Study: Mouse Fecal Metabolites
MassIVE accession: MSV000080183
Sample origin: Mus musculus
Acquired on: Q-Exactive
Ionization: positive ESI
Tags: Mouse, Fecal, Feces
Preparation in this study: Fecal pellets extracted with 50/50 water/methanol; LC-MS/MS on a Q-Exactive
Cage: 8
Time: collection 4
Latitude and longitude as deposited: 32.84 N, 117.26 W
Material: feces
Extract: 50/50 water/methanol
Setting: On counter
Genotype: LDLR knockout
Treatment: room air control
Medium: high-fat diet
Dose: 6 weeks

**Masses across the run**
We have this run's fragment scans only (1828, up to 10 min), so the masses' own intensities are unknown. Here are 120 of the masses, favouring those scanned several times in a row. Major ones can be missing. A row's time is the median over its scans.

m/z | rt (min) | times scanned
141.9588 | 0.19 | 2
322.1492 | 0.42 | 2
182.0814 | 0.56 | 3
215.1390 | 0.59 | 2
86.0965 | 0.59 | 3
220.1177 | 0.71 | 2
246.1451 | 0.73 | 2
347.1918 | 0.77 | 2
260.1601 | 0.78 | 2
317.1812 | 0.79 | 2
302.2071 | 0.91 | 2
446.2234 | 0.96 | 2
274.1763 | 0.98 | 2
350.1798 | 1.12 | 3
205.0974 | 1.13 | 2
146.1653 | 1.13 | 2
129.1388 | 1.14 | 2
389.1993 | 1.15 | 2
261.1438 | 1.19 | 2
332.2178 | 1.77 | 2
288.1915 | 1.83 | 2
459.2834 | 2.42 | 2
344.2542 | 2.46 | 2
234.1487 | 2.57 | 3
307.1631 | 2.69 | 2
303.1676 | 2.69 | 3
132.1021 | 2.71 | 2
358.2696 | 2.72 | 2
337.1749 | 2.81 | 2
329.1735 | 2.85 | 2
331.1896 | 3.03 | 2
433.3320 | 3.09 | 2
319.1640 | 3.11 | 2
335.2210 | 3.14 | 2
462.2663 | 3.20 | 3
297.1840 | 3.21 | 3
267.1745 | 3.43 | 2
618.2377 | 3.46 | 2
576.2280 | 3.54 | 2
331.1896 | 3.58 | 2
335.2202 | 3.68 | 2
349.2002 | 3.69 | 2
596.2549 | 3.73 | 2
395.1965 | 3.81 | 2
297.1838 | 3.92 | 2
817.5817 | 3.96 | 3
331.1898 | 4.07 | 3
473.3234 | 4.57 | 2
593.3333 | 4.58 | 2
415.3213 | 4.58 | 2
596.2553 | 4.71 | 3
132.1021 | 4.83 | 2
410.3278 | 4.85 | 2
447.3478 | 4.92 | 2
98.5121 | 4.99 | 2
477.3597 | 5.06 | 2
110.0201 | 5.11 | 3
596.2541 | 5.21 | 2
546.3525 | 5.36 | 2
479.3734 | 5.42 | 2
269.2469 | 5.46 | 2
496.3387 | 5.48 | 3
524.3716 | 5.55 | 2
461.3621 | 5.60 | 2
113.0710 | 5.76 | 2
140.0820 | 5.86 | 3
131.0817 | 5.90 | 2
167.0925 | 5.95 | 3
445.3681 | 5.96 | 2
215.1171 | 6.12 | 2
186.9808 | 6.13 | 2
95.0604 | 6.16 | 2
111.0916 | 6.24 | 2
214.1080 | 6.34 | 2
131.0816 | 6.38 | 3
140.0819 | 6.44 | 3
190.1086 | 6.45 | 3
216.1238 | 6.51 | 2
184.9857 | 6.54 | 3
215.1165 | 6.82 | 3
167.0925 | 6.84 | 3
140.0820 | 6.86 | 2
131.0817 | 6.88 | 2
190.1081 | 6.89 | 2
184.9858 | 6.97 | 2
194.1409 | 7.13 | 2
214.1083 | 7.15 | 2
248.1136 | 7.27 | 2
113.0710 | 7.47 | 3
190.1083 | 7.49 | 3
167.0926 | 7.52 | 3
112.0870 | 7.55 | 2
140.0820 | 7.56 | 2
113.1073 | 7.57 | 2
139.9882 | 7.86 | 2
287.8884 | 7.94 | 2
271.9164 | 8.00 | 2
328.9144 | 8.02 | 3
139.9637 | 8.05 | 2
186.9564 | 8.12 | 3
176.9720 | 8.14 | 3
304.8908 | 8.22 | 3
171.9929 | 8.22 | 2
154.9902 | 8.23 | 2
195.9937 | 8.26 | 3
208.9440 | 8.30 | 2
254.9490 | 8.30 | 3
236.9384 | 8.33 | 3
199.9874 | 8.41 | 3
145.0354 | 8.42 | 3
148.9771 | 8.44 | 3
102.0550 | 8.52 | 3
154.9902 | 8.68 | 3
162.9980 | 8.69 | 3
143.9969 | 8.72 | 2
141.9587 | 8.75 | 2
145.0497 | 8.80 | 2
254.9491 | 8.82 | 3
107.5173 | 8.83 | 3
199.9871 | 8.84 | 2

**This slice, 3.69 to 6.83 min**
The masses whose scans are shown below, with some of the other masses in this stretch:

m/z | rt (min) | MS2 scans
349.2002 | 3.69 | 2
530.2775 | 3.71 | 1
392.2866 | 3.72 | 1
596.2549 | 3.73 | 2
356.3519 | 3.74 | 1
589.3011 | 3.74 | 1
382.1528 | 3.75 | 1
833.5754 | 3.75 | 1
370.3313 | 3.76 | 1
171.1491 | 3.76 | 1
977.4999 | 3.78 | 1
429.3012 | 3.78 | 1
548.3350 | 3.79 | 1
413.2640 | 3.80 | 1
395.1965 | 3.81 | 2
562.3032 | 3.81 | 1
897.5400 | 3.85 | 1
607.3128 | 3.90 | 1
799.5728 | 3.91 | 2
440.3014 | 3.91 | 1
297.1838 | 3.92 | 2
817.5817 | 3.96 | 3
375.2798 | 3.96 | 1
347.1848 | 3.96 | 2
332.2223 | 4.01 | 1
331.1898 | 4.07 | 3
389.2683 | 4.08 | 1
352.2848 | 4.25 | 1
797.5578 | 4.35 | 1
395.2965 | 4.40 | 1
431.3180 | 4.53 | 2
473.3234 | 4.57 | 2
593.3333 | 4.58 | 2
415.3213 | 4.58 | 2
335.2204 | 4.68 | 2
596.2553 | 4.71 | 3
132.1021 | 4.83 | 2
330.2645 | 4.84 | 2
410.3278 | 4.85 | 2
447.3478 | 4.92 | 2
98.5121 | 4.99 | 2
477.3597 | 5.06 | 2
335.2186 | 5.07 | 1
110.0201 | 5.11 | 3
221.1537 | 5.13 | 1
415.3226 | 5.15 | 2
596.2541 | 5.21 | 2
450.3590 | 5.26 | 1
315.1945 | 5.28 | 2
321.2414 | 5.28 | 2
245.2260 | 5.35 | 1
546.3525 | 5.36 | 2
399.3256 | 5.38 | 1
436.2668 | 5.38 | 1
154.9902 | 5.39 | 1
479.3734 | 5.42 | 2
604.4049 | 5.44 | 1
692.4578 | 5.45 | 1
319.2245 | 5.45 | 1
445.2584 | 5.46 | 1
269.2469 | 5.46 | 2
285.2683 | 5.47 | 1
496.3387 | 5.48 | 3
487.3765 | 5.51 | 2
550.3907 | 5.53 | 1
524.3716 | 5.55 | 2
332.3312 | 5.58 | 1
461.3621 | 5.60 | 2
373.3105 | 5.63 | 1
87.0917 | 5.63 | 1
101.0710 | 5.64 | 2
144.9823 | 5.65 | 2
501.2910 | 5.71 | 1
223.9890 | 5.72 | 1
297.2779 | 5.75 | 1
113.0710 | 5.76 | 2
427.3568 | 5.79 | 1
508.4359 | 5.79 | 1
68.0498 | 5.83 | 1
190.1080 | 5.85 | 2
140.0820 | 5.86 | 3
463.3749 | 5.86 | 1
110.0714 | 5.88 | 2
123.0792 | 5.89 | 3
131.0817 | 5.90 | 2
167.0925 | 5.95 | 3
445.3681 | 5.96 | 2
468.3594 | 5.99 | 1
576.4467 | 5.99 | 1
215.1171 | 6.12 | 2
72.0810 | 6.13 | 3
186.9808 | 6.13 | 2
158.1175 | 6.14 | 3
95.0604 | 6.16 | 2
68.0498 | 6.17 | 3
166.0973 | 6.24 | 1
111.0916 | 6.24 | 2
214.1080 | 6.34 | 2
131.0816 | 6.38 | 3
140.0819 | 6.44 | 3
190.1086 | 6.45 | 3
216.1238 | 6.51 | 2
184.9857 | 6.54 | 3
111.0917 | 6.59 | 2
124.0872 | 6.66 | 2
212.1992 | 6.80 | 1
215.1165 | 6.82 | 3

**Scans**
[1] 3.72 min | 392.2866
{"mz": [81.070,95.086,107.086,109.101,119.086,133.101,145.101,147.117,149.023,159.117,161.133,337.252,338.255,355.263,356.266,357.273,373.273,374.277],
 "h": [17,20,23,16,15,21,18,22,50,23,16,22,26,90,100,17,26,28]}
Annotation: Ion formula C24H39O4+; adduct and structure open. Class: Steroids and steroid derivatives. The selected precursor is its M+1 isotope peak.

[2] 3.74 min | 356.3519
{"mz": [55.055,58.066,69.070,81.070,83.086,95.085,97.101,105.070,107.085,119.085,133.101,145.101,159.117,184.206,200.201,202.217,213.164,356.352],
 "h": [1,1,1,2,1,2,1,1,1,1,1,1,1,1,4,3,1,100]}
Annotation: Best ion formula, uncertain: C22H46NO2+.
Annotated peaks: m/z 55.055 C4H7+; m/z 58.066 C3H8N+; m/z 69.070 C5H9+; m/z 81.070 C6H9+; m/z 83.086 C6H11+; m/z 95.085 C7H11+; m/z 97.101 C7H13+; m/z 105.070 C8H9+; m/z 107.085 C8H11+; m/z 119.085 C9H11+; m/z 133.101 C10H13+; m/z 184.206 C12H26N+; m/z 200.201 C12H26NO+; m/z 202.217 C12H28NO+; m/z 356.352 C22H46NO2+ (precursor)

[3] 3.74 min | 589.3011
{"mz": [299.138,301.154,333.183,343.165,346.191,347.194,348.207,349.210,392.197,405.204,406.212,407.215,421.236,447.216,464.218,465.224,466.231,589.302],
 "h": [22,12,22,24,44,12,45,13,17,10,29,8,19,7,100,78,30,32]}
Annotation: Ion C33H41N4O6+, likely [M+H]+ of C33H40N4O6; structure open. Class: Tetrapyrroles and derivatives.
Candidates for C33H40N4O6 [M+H]+, with the chance of each: CC=C1C(=CC2=NC(=Cc3[nH]c(CC4NC(=O)C(CC)=C4C)c(C)c3CCC(=O)O)C(CCC(=O)O)=C2C)NC(=O)C1C (in silico): 10%; other: 90%
Annotated peaks: m/z 299.138 C17H19N2O3+; m/z 301.154 C17H21N2O3+; m/z 343.165 C19H23N2O4+; m/z 346.191 C22H24N3O+; m/z 348.207 C22H26N3O+; m/z 392.197 C23H26N3O3+; m/z 406.212 C24H28N3O3+; m/z 447.216 C28H31O5+; m/z 464.218 C26H30N3O5+; m/z 465.224 C28H33O6+; m/z 466.231 C26H32N3O5+; m/z 589.302 C33H41N4O6+ (precursor)

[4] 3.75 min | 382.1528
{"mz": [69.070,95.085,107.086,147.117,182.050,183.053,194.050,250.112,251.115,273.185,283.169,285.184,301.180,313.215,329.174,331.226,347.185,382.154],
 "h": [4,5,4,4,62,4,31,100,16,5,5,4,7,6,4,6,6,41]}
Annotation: Likely CSc1nc(NCC=C(C)C)c2ncn(C3OC(CO)C(O)C3O)c2n1 (C16H23N5O4S, [M+H]+). Class: Purine nucleosides.
Candidates for C16H23N5O4S [M+H]+, with the chance of each: CSc1nc(NCC=C(C)C)c2ncn(C3OC(CO)C(O)C3O)c2n1: 72%; other: 28%
Annotated peaks: m/z 69.070 C5H9+ (*CC=C(C)C); m/z 95.085 C7H11+; m/z 107.086 C8H11+; m/z 182.050 C6H8N5S+; m/z 250.112 C11H16N5S+ (*n1cnc2c(NCC=C(C)C)nc(SC)nc21); m/z 382.154 C16H24N5O4S+ (precursor)

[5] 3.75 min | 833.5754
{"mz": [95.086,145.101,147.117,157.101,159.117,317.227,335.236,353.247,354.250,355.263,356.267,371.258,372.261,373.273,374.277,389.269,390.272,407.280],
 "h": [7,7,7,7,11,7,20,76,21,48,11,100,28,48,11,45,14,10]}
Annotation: Small ions: 159.117 C12H15+, 157.101 C12H13+, 147.117 C11H15+, 145.101 C11H13+, 95.086 C7H11+.

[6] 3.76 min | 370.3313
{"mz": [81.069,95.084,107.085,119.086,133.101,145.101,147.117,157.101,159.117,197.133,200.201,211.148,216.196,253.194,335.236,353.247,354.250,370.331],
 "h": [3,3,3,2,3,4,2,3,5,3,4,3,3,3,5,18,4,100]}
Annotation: Small ions: 159.117 C12H15+, 157.101 C12H13+, 147.117 C11H15+, 145.101 C11H13+, 133.101 C10H13+, 119.086 C9H11+, 107.085 C8H11+.

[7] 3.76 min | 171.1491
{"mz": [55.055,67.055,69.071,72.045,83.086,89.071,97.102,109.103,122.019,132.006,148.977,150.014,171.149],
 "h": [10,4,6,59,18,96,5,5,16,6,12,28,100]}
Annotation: [M+H]+ of C9H18N2O; best candidate, uncertain: 3-Cyclohexyl-1,1-dimethylurea, CN(C)C(=O)NC1CCCCC1.
Candidates for C9H18N2O [M+H]+, with the chance of each: 3-Cyclohexyl-1,1-dimethylurea, CN(C)C(=O)NC1CCCCC1: 62%; other: 38%
Annotated peaks: m/z 55.055 C4H7+; m/z 67.055 C5H7+; m/z 69.071 C5H9+; m/z 72.045 C3H6NO+; m/z 83.086 C6H11+; m/z 89.071 C3H9N2O+; m/z 97.102 C7H13+; m/z 171.149 C9H19N2O+ (precursor)

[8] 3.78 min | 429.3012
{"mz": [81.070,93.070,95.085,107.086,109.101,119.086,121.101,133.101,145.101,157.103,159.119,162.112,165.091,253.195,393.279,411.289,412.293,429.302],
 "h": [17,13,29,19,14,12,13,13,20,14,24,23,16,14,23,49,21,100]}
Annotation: Ion formula C27H41O4+; adduct and structure open. This scan alone may not settle the call.
Annotated peaks: m/z 81.070 C6H9+; m/z 93.070 C7H9+; m/z 95.085 C7H11+; m/z 107.086 C8H11+; m/z 109.101 C8H13+; m/z 119.086 C9H11+; m/z 121.101 C9H13+; m/z 133.101 C10H13+; m/z 145.101 C11H13+; m/z 165.091 C10H13O2+; m/z 253.195 C19H25+; m/z 393.279 C27H37O2+; m/z 411.289 C27H39O3+; m/z 429.302 C27H41O4+ (precursor)

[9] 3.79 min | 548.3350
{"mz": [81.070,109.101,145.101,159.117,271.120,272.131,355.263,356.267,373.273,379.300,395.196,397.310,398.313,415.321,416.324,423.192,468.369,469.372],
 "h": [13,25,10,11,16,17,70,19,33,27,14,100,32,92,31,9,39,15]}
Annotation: Mass differences fit HPO3 to 468.369. Small ions: 159.117 C12H15+, 145.101 C11H13+, 109.101 C8H13+, 81.070 C6H9+.

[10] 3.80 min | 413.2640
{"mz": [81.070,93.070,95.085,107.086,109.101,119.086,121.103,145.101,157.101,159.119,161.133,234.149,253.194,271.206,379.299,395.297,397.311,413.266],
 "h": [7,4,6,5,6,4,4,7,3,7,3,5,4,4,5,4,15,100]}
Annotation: Small ions: 161.133 C12H17+, 157.101 C12H13+, 145.101 C11H13+, 119.086 C9H11+, 109.101 C8H13+, 107.086 C8H11+, 95.085 C7H11+, 93.070 C7H9+, 81.070 C6H9+.

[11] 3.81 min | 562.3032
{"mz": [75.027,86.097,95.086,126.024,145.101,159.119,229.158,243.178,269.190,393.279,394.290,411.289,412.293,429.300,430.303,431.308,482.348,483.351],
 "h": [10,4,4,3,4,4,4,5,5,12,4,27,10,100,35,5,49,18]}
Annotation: Best ion formula, uncertain: C27H48NO9S+.

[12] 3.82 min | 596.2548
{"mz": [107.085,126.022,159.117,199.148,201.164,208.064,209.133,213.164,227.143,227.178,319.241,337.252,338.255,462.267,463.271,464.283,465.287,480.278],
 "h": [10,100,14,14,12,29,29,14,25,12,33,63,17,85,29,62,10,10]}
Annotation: Tentatively 3-Sulfocholyltaurine, CC(CCC(=O)NCCS(=O)(=O)O)C1CCC2C3C(O)CC4CC(OS(=O)(=O)O)CCC4(C)C3CC(O)C12C or a related isomer (C26H45NO10S2, [M+H]+). Class: Steroids and steroid derivatives.
Candidates for C26H45NO10S2 [M+H]+, with the chance of each: 3-Sulfocholyltaurine, CC(CCC(=O)NCCS(=O)(=O)O)C1CCC2C3C(O)CC4CC(OS(=O)(=O)O)CCC4(C)C3CC(O)C12C: 18%; CC(CCC(=O)NCCS(=O)(=O)O)C1CCC2C3C(OS(=O)(=O)O)CC4CC(O)CCC4(C)C3CC(O)C12C: 9%; CC(CCC(=O)NCCS(=O)(=O)O)C1CCC2C3C(OS(=O)(=O)O)C(O)C4CC(O)CCC4(C)C3CCC12C: 5%; other: 68%
Annotated peaks: m/z 107.085 C8H11+; m/z 126.022 C2H8NO3S+; m/z 159.117 C12H15+; m/z 199.148 C15H19+; m/z 201.164 C15H21+; m/z 208.064 C7H14NO4S+; m/z 209.133 C16H17+; m/z 213.164 C16H21+; m/z 227.143 C16H19O+; m/z 227.178 C17H23+; m/z 319.241 C24H31+; m/z 337.252 C24H33O+; m/z 464.283 C22H42NO9+

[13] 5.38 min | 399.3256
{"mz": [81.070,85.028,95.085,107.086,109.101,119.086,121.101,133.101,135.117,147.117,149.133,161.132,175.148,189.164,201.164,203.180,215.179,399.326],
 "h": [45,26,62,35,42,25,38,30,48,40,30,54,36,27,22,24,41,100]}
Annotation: Ion C27H43O2+, likely [M+H-2H2O]+ of C27H46O4; structure open. Class: Steroids and steroid derivatives.
Candidates, with the chance of each: 3beta,7beta-Dihydroxy-5beta-cholestan-26-oic acid, CC(CCCC(C)C1CCC2C3C(O)CC4CC(O)CCC4(C)C3CCC12C)C(=O)O as [M+H-2H2O]+: 21%; 3-hydroxy-5-cholestenoic acid, CC(CCCC(C)C1CCC2C3CC=C4CC(O)CCC4(C)C3CCC12C)C(=O)O as [M+H-H2O]+: 20%; other: 59%
Annotated peaks: m/z 81.070 C6H9+; m/z 85.028 C4H5O2+; m/z 95.085 C7H11+; m/z 107.086 C8H11+; m/z 109.101 C8H13+; m/z 119.086 C9H11+; m/z 121.101 C9H13+; m/z 133.101 C10H13+; m/z 135.117 C10H15+; m/z 147.117 C11H15+; m/z 149.133 C11H17+; m/z 161.132 C12H17+; m/z 175.148 C13H19+; m/z 189.164 C14H21+; m/z 201.164 C15H21+; m/z 203.180 C15H23+; m/z 215.179 C16H23+; m/z 399.326 C27H43O2+ (precursor)

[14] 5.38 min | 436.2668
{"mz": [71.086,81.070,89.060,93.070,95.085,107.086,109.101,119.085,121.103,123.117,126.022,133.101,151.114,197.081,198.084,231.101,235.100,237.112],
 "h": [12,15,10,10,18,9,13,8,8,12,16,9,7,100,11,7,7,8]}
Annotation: Ion C24H38NO6+, likely [M+NH4]+ of C24H34O6; structure open.
Annotated peaks: m/z 71.086 C5H11+; m/z 81.070 C6H9+; m/z 93.070 C7H9+; m/z 95.085 C7H11+; m/z 107.086 C8H11+; m/z 109.101 C8H13+; m/z 119.085 C9H11+; m/z 123.117 C9H15+; m/z 133.101 C10H13+; m/z 197.081 C10H13O4+; m/z 231.101 C14H15O3+; m/z 237.112 C13H17O4+

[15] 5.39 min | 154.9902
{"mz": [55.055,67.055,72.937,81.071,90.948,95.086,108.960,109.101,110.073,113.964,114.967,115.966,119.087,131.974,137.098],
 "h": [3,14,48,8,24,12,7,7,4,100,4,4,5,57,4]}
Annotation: Reads as inorganic or metal-containing ion.

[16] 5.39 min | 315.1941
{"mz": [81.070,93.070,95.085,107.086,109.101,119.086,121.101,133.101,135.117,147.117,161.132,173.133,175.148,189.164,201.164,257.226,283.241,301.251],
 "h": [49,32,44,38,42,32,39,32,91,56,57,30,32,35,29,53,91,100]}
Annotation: Best ion formula, uncertain: C20H27O3+. This scan alone may not settle the call.
Candidates, with the chance of each: CC(C)c1ccc2c(c1)C(=O)CC1C(C)(C(=O)O)CCCC21C as [M+H]+: 34%; CC(C)c1ccc2c(c1)C(OO)CC1C(C)(C(=O)O)CCCC21C as [M+H-H2O]+: 11%; CC(C)c1ccc2c(c1)C(=O)CC1C(C)(OC=O)CCCC21C as [M+H]+: 8%; 12-Oxograndiflorenic acid, C=C1CC23CCC4C(C)(C(=O)O)CCCC4(C)C2=CC(=O)C1C3 as [M+H]+: 5%; other: 42%
Annotated peaks: m/z 81.070 C6H9+; m/z 93.070 C7H9+; m/z 95.085 C7H11+; m/z 107.086 C8H11+; m/z 109.101 C8H13+; m/z 119.086 C9H11+; m/z 121.101 C9H13+; m/z 133.101 C10H13+; m/z 135.117 C10H15+; m/z 147.117 C11H15+; m/z 161.132 C12H17+; m/z 173.133 C13H17+; m/z 175.148 C13H19+; m/z 189.164 C14H21+; m/z 201.164 C15H21+

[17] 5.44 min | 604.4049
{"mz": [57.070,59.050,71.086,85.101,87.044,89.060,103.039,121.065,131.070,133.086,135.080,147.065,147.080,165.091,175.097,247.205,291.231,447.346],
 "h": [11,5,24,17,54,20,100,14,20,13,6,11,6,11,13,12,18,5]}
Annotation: Tentatively CCCCCCCCCc1ccc(OCCOCCOCCOCCOCCOCCOCCOCC(=O)O)cc1 or a related isomer (C31H54O10, [M+NH4]+). Class: Phenol ethers.
Candidates for C31H54O10 [M+NH4]+, with the chance of each: CCCCCCCCCc1ccc(OCCOCCOCCOCCOCCOCCOCCOCC(=O)O)cc1: 39%; CCC(C)CCC(CC)c1ccc(OCCOCCOCCOCCOCCOCCOCCOCC(=O)O)cc1: 5%; CCCCCCC(C)(C)c1ccc(OCCOCCOCCOCCOCCOCCOCCOCC(=O)O)cc1 (in silico): 3%; other: 53%
Annotated peaks: m/z 57.070 C4H9+; m/z 59.050 C3H7O+; m/z 71.086 C5H11+; m/z 85.101 C6H13+; m/z 87.044 C4H7O2+; m/z 89.060 C4H9O2+; m/z 103.039 C4H7O3+; m/z 121.065 C8H9O+; m/z 131.070 C6H11O3+; m/z 133.086 C6H13O3+; m/z 135.080 C9H11O+; m/z 147.065 C6H11O4+; m/z 147.080 C10H11O+; m/z 165.091 C10H13O2+; m/z 175.097 C8H15O4+; m/z 247.205 C17H27O+; m/z 291.231 C19H31O2+; m/z 447.346 C28H47O4+

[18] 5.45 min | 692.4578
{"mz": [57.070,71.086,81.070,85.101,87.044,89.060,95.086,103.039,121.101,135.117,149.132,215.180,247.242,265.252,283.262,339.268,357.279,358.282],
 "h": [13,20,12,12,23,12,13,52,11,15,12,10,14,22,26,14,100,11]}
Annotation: Tentatively CCCCCCCCCc1ccc(OCCOCCOCCOCCOCCOCCOCCOCCOCCOCC(=O)O)cc1 or a related isomer (C35H62O12, [M+NH4]+). This scan alone may not settle the call.
Candidates for C35H62O12 [M+NH4]+, with the chance of each: CCCCCCCCCc1ccc(OCCOCCOCCOCCOCCOCCOCCOCCOCCOCC(=O)O)cc1: 38%; CCC(C)CCC(CC)c1ccc(OCCOCCOCCOCCOCCOCCOCCOCCOCCOCC(=O)O)cc1: 5%; other: 57%
Annotated peaks: m/z 57.070 C4H9+; m/z 71.086 C5H11+; m/z 81.070 C6H9+; m/z 85.101 C6H13+; m/z 87.044 C4H7O2+; m/z 89.060 C4H9O2+; m/z 95.086 C7H11+; m/z 103.039 C4H7O3+; m/z 121.101 C9H13+; m/z 135.117 C10H15+; m/z 149.132 C11H17+; m/z 215.180 C16H23+; m/z 247.242 C18H31+; m/z 265.252 C18H33O+; m/z 283.262 C18H35O2+; m/z 339.268 C24H35O+; m/z 357.279 C24H37O2+

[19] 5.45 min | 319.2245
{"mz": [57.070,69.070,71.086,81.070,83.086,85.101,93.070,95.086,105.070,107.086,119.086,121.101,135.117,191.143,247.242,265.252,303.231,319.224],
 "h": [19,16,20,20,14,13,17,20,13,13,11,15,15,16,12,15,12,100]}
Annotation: Candidate ion formulas, none certain: C20H31O3+, score 0.28. Small ions: 135.117 C10H15+, 121.101 C9H13+, 119.086 C9H11+, 107.086 C8H11+, 105.070 C8H9+, 95.086 C7H11+, 93.070 C7H9+, 85.101 C6H13+, 83.086 C6H11+, 81.070 C6H9+, 71.086 C5H11+, 69.070 C5H9+, 57.070 C4H9+.

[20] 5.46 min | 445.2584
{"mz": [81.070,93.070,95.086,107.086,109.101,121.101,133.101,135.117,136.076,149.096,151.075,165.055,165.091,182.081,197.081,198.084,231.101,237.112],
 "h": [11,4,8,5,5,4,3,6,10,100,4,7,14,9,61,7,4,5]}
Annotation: Best ion formula, uncertain: C26H37O6+.
Annotated peaks: m/z 81.070 C6H9+; m/z 93.070 C7H9+; m/z 95.086 C7H11+; m/z 107.086 C8H11+; m/z 109.101 C8H13+; m/z 135.117 C10H15+; m/z 149.096 C10H13O+; m/z 151.075 C9H11O2+; m/z 165.055 C9H9O3+; m/z 165.091 C10H13O2+; m/z 197.081 C10H13O4+; m/z 237.112 C13H17O4+

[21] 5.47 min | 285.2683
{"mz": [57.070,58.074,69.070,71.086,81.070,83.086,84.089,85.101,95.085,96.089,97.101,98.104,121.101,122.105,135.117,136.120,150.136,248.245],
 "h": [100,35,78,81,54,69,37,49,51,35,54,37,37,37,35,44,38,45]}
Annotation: Small ions: 85.101 C6H13+, 83.086 C6H11+, 81.070 C6H9+, 71.086 C5H11+, 69.070 C5H9+, 57.070 C4H9+.

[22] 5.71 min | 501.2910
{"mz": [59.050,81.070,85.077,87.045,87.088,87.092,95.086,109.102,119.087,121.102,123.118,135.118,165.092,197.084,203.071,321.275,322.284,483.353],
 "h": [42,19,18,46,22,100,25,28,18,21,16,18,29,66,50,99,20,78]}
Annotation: Small ions: 165.092 C10H13O2+, 123.118 C9H15+, 121.102 C9H13+, 119.087 C9H11+, 109.102 C8H13+, 95.086 C7H11+, 87.092 C4H11N2+, 87.045 C4H7O2+, 85.077 C4H9N2+, 81.070 C6H9+, 59.050 C3H7O+.

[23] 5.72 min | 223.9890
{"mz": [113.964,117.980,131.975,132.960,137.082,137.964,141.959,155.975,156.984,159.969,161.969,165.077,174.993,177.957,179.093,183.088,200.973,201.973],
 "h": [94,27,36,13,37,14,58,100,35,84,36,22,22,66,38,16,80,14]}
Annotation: Reads as inorganic or metal-containing ion.

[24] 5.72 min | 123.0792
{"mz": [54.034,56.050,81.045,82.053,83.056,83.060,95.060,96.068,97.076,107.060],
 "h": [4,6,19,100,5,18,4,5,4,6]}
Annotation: Small ions: 83.060 C4H7N2+, 81.045 C4H5N2+, 56.050 C3H6N+.

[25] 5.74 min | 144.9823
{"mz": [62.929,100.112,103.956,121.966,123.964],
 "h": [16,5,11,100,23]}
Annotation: Reads as inorganic or metal-containing ion.

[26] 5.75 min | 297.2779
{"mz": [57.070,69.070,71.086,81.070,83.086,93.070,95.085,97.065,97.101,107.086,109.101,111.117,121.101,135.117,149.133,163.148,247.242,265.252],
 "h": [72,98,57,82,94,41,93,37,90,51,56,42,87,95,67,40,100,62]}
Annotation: Tentatively the lipid FA 18:1 methyl ester (C19H36O2, [M+H]+).
Annotated peaks: m/z 57.070 C4H9+; m/z 69.070 C5H9+; m/z 71.086 C5H11+; m/z 81.070 C6H9+; m/z 83.086 C6H11+; m/z 93.070 C7H9+; m/z 95.085 C7H11+; m/z 97.065 C6H9O+; m/z 97.101 C7H13+; m/z 107.086 C8H11+; m/z 109.101 C8H13+; m/z 111.117 C8H15+; m/z 121.101 C9H13+; m/z 135.117 C10H15+; m/z 149.133 C11H17+; m/z 163.148 C12H19+; m/z 247.242 C18H31+; m/z 265.252 C18H33O+

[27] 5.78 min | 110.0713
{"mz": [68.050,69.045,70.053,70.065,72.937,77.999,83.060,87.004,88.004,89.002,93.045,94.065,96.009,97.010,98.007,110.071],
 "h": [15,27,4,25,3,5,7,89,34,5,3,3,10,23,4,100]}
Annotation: Ion formula C5H8N3+; adduct and structure open. This scan alone may not settle the call.

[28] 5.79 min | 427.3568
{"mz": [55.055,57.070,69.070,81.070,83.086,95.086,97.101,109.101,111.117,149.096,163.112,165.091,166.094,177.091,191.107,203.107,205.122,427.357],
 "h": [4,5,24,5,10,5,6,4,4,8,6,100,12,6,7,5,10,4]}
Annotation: Ion C29H47O2+, likely [M+H]+ of C29H46O2; structure open. Class: Prenol lipids.
Candidates for C29H46O2 [M+H]+, with the chance of each: CC(C)=CCCC(C)=CCCC(C)CCCC1(C)CCc2c(C)c(O)c(C)c(C)c2O1: 49%; other: 51%
Annotated peaks: m/z 57.070 C4H9+; m/z 69.070 C5H9+; m/z 81.070 C6H9+; m/z 83.086 C6H11+; m/z 95.086 C7H11+; m/z 97.101 C7H13+; m/z 109.101 C8H13+; m/z 149.096 C10H13O+; m/z 163.112 C11H15O+; m/z 165.091 C10H13O2+; m/z 177.091 C11H13O2+; m/z 191.107 C12H15O2+; m/z 203.107 C13H15O2+; m/z 205.122 C13H17O2+; m/z 427.357 C29H47O2+ (precursor)

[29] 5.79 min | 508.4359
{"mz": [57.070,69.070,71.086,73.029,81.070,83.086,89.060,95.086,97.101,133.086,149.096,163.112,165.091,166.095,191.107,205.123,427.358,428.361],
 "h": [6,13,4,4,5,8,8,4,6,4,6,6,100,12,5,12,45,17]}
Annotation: Ion C31H58NO4+, likely [M+NH4]+ of C31H54O4; structure open. Class: Prenol lipids.
Annotated peaks: m/z 57.070 C4H9+; m/z 69.070 C5H9+; m/z 71.086 C5H11+; m/z 73.029 C3H5O2+; m/z 81.070 C6H9+; m/z 83.086 C6H11+; m/z 95.086 C7H11+; m/z 97.101 C7H13+; m/z 149.096 C10H13O+; m/z 163.112 C11H15O+; m/z 165.091 C10H13O2+; m/z 191.107 C12H15O2+; m/z 205.123 C13H17O2+; m/z 427.358 C29H47O2+

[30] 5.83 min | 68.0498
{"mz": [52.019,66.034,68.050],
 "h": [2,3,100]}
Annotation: Ion C4H6N+, likely [M+H]+ of C4H5N; structure open.

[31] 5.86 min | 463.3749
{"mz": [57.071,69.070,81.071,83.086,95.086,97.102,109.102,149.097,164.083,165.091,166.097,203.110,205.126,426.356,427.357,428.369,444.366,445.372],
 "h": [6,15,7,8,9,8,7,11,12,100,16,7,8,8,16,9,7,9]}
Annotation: Ion C29H51O4+, likely [M+H]+ of C29H50O4; structure open. This scan alone may not settle the call.
Candidates for C29H50O4 [M+H]+, with the chance of each: Cc1c(C)c2c(c(C)c1O)CCC(C)(CCCC(C)CCCC(C)(O)CCCC(C)(C)O)O2: 18%; Cc1c(C)c2c(c(C)c1O)CCC(C)(CCCC(C)CC(O)CC(C)CCCC(C)(C)O)O2: 6%; other: 76%
Annotated peaks: m/z 57.071 C4H9+; m/z 69.070 C5H9+; m/z 81.071 C6H9+; m/z 83.086 C6H11+; m/z 95.086 C7H11+; m/z 97.102 C7H13+; m/z 109.102 C8H13+; m/z 149.097 C10H13O+; m/z 164.083 C10H12O2+•; m/z 165.091 C10H13O2+; m/z 427.357 C29H47O2+

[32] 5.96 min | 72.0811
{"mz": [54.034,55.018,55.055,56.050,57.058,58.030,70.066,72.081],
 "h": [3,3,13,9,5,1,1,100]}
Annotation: Ion C4H10N+, likely [M+H]+ of C4H9N; structure open.
Candidates for C4H9N [M+H]+, with the chance of each: Pyrrolidine, C1CCNC1: 26%; 3-Buten-1-amine, C=CCCN: 8%; cyclopropyl(methanidyl)azanium, [CH2-][NH2+]C1CC1: 3%; other: 63%
Annotated peaks: m/z 55.055 C4H7+; m/z 56.050 C3H6N+; m/z 72.081 C4H10N+ (precursor)

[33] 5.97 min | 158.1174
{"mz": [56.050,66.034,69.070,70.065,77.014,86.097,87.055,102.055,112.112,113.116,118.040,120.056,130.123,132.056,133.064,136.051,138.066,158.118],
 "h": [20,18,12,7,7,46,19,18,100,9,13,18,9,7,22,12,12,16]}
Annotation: Ion C8H16NO2+, likely [M+H]+ of C8H15NO2; structure open.
Candidates for C8H15NO2 [M+H]+, with the chance of each: 2-methyl-4-(2-methylpropyl)-1,3-oxazolidin-5-one, CC(C)CC1NC(C)OC1=O: 19%; other: 81%
Annotated peaks: m/z 56.050 C3H6N+; m/z 66.034 C4H4N+; m/z 69.070 C5H9+; m/z 70.065 C4H8N+; m/z 86.097 C5H12N+; m/z 102.055 C4H8NO2+; m/z 112.112 C7H14N+; m/z 130.123 C7H16NO+; m/z 158.118 C8H16NO2+ (precursor)

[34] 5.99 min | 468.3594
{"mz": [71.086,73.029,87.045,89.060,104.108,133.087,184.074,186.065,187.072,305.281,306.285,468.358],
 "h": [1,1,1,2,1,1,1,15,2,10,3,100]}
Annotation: Small ions: 89.060 C4H9O2+, 87.045 C4H7O2+.

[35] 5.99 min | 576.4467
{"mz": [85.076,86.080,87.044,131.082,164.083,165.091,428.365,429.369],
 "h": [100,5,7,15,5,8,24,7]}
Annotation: Small ions: 87.044 C4H7O2+, 85.076 C4H9N2+.

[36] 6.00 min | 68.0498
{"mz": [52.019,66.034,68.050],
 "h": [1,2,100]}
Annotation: Ion C4H6N+, likely [M+H]+ of C4H5N; structure open.

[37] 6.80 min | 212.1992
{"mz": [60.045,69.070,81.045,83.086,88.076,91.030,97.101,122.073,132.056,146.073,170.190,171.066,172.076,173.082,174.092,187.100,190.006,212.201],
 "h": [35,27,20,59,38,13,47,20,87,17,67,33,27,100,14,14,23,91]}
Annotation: Best ion formula, uncertain: C13H26NO+.

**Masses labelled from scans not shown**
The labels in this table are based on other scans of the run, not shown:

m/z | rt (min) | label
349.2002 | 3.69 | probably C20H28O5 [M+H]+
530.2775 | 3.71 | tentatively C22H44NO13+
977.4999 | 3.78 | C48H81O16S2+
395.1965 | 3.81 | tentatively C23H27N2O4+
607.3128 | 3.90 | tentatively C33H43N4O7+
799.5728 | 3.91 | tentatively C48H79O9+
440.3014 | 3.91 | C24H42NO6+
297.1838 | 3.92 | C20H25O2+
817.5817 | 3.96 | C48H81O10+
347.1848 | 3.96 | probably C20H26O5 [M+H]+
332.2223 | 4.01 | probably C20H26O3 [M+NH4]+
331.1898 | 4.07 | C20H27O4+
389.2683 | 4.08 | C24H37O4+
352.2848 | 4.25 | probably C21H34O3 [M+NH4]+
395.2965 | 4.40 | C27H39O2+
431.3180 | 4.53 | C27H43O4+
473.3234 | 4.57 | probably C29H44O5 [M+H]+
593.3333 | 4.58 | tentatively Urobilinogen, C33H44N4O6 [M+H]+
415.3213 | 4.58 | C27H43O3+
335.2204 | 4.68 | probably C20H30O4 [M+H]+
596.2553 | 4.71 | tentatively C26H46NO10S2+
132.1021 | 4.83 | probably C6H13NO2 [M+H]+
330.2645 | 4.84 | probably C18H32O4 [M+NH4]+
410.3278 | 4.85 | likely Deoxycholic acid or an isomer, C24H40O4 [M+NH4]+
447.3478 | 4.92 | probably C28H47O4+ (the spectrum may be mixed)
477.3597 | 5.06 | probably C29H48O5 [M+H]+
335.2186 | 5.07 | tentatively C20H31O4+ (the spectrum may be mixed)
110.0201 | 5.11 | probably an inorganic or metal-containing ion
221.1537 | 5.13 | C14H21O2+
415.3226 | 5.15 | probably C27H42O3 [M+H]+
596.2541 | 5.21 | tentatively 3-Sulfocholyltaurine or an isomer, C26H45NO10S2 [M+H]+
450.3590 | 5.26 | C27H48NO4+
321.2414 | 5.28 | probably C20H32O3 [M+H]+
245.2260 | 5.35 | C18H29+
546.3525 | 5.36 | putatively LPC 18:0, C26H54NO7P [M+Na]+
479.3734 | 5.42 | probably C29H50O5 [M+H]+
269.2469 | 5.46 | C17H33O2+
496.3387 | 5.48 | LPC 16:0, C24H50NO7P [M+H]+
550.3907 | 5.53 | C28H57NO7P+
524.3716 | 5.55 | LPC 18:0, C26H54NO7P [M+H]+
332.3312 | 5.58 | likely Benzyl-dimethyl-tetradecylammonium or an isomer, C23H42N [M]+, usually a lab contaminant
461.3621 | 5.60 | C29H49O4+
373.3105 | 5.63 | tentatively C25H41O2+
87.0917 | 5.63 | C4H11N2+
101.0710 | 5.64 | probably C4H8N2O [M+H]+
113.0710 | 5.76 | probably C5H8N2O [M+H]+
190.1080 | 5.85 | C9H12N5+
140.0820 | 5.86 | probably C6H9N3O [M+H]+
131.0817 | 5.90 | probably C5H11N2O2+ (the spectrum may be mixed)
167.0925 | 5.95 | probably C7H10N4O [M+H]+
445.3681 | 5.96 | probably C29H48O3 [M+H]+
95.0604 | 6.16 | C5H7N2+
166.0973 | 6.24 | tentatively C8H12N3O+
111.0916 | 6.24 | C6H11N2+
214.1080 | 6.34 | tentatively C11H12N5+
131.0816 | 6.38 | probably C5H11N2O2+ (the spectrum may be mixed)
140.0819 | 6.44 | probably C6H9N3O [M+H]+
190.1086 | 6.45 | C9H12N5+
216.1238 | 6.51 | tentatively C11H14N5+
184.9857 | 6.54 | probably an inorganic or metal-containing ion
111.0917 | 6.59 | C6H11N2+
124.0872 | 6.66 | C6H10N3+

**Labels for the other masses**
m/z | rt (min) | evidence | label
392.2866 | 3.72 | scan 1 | perhaps an isotope peak of C24H39O4+
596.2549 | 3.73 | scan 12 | tentatively 3-Sulfocholyltaurine or an isomer, C26H45NO10S2 [M+H]+
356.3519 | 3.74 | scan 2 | tentatively C22H46NO2+
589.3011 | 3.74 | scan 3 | probably C33H40N4O6 [M+H]+
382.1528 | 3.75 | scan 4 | likely CSc1nc(NCC=C(C)C)c2ncn(C3OC(CO)C(O)C3O)c2n1, C16H23N5O4S [M+H]+
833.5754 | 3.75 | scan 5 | unlabelled
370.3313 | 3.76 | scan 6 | unlabelled
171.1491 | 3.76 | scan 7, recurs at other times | tentatively 3-Cyclohexyl-1,1-dimethylurea, C9H18N2O [M+H]+ (perhaps background, or a peak's tail)
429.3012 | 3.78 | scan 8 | probably C27H41O4+
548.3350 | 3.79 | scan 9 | unlabelled
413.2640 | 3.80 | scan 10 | unlabelled
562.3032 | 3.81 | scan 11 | tentatively C27H48NO9S+
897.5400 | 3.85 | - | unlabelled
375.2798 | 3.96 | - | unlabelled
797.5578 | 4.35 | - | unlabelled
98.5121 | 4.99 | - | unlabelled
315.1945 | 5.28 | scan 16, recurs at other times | tentatively C20H27O3+ (perhaps background, or a peak's tail)
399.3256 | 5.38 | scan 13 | probably C27H46O4 [M+H-2H2O]+
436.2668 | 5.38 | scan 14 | probably C24H34O6 [M+NH4]+
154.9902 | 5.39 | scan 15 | probably an inorganic or metal-containing ion
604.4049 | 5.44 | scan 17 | tentatively CCCCCCCCCc1ccc(OCCOCCOCCOCCOCCOCCOCCOCC(=O)O)cc1 or an isomer, C31H54O10 [M+NH4]+, usually a lab contaminant
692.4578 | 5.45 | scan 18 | tentatively CCCCCCCCCc1ccc(OCCOCCOCCOCCOCCOCCOCCOCCOCCOCC(=O)O)cc1 or an isomer, C35H62O12 [M+NH4]+, usually a lab contaminant
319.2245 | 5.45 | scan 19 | unlabelled
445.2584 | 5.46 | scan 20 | tentatively C26H37O6+
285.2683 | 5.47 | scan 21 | unlabelled
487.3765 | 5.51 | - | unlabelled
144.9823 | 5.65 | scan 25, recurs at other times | probably an inorganic or metal-containing ion (perhaps background, or a peak's tail)
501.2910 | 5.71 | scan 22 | unlabelled
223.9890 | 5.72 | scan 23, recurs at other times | probably an inorganic or metal-containing ion (perhaps background, or a peak's tail)
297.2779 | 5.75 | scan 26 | tentatively FA 18:1 methyl ester, C19H36O2 [M+H]+
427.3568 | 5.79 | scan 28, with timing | probably [M+H-2H2O]+ of the molecule that gives 463.3749 (C29H50O4)
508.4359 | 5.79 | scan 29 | probably C31H54O4 [M+NH4]+
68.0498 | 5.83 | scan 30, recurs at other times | probably C4H5N [M+H]+ (perhaps background, or a peak's tail)
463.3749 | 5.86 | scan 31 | probably C29H50O4 [M+H]+
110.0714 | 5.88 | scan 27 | probably C5H8N3+
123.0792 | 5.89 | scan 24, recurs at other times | unlabelled (perhaps background, or a peak's tail)
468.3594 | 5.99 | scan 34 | unlabelled
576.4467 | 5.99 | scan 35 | unlabelled
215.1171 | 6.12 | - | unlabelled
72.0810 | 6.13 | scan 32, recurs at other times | probably C4H9N [M+H]+ (perhaps background, or a peak's tail)
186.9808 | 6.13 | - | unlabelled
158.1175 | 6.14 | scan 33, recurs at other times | probably C8H15NO2 [M+H]+ (perhaps background, or a peak's tail)
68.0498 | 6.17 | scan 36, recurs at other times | probably C4H5N [M+H]+ (perhaps background, or a peak's tail)
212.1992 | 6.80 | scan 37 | tentatively C13H26NO+
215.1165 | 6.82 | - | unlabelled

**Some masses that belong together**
- At 5.86 min, 2 masses probably come from one molecule, C29H50O4: 463.3749 [M+H]+ and 427.3568 [M+H-2H2O]+.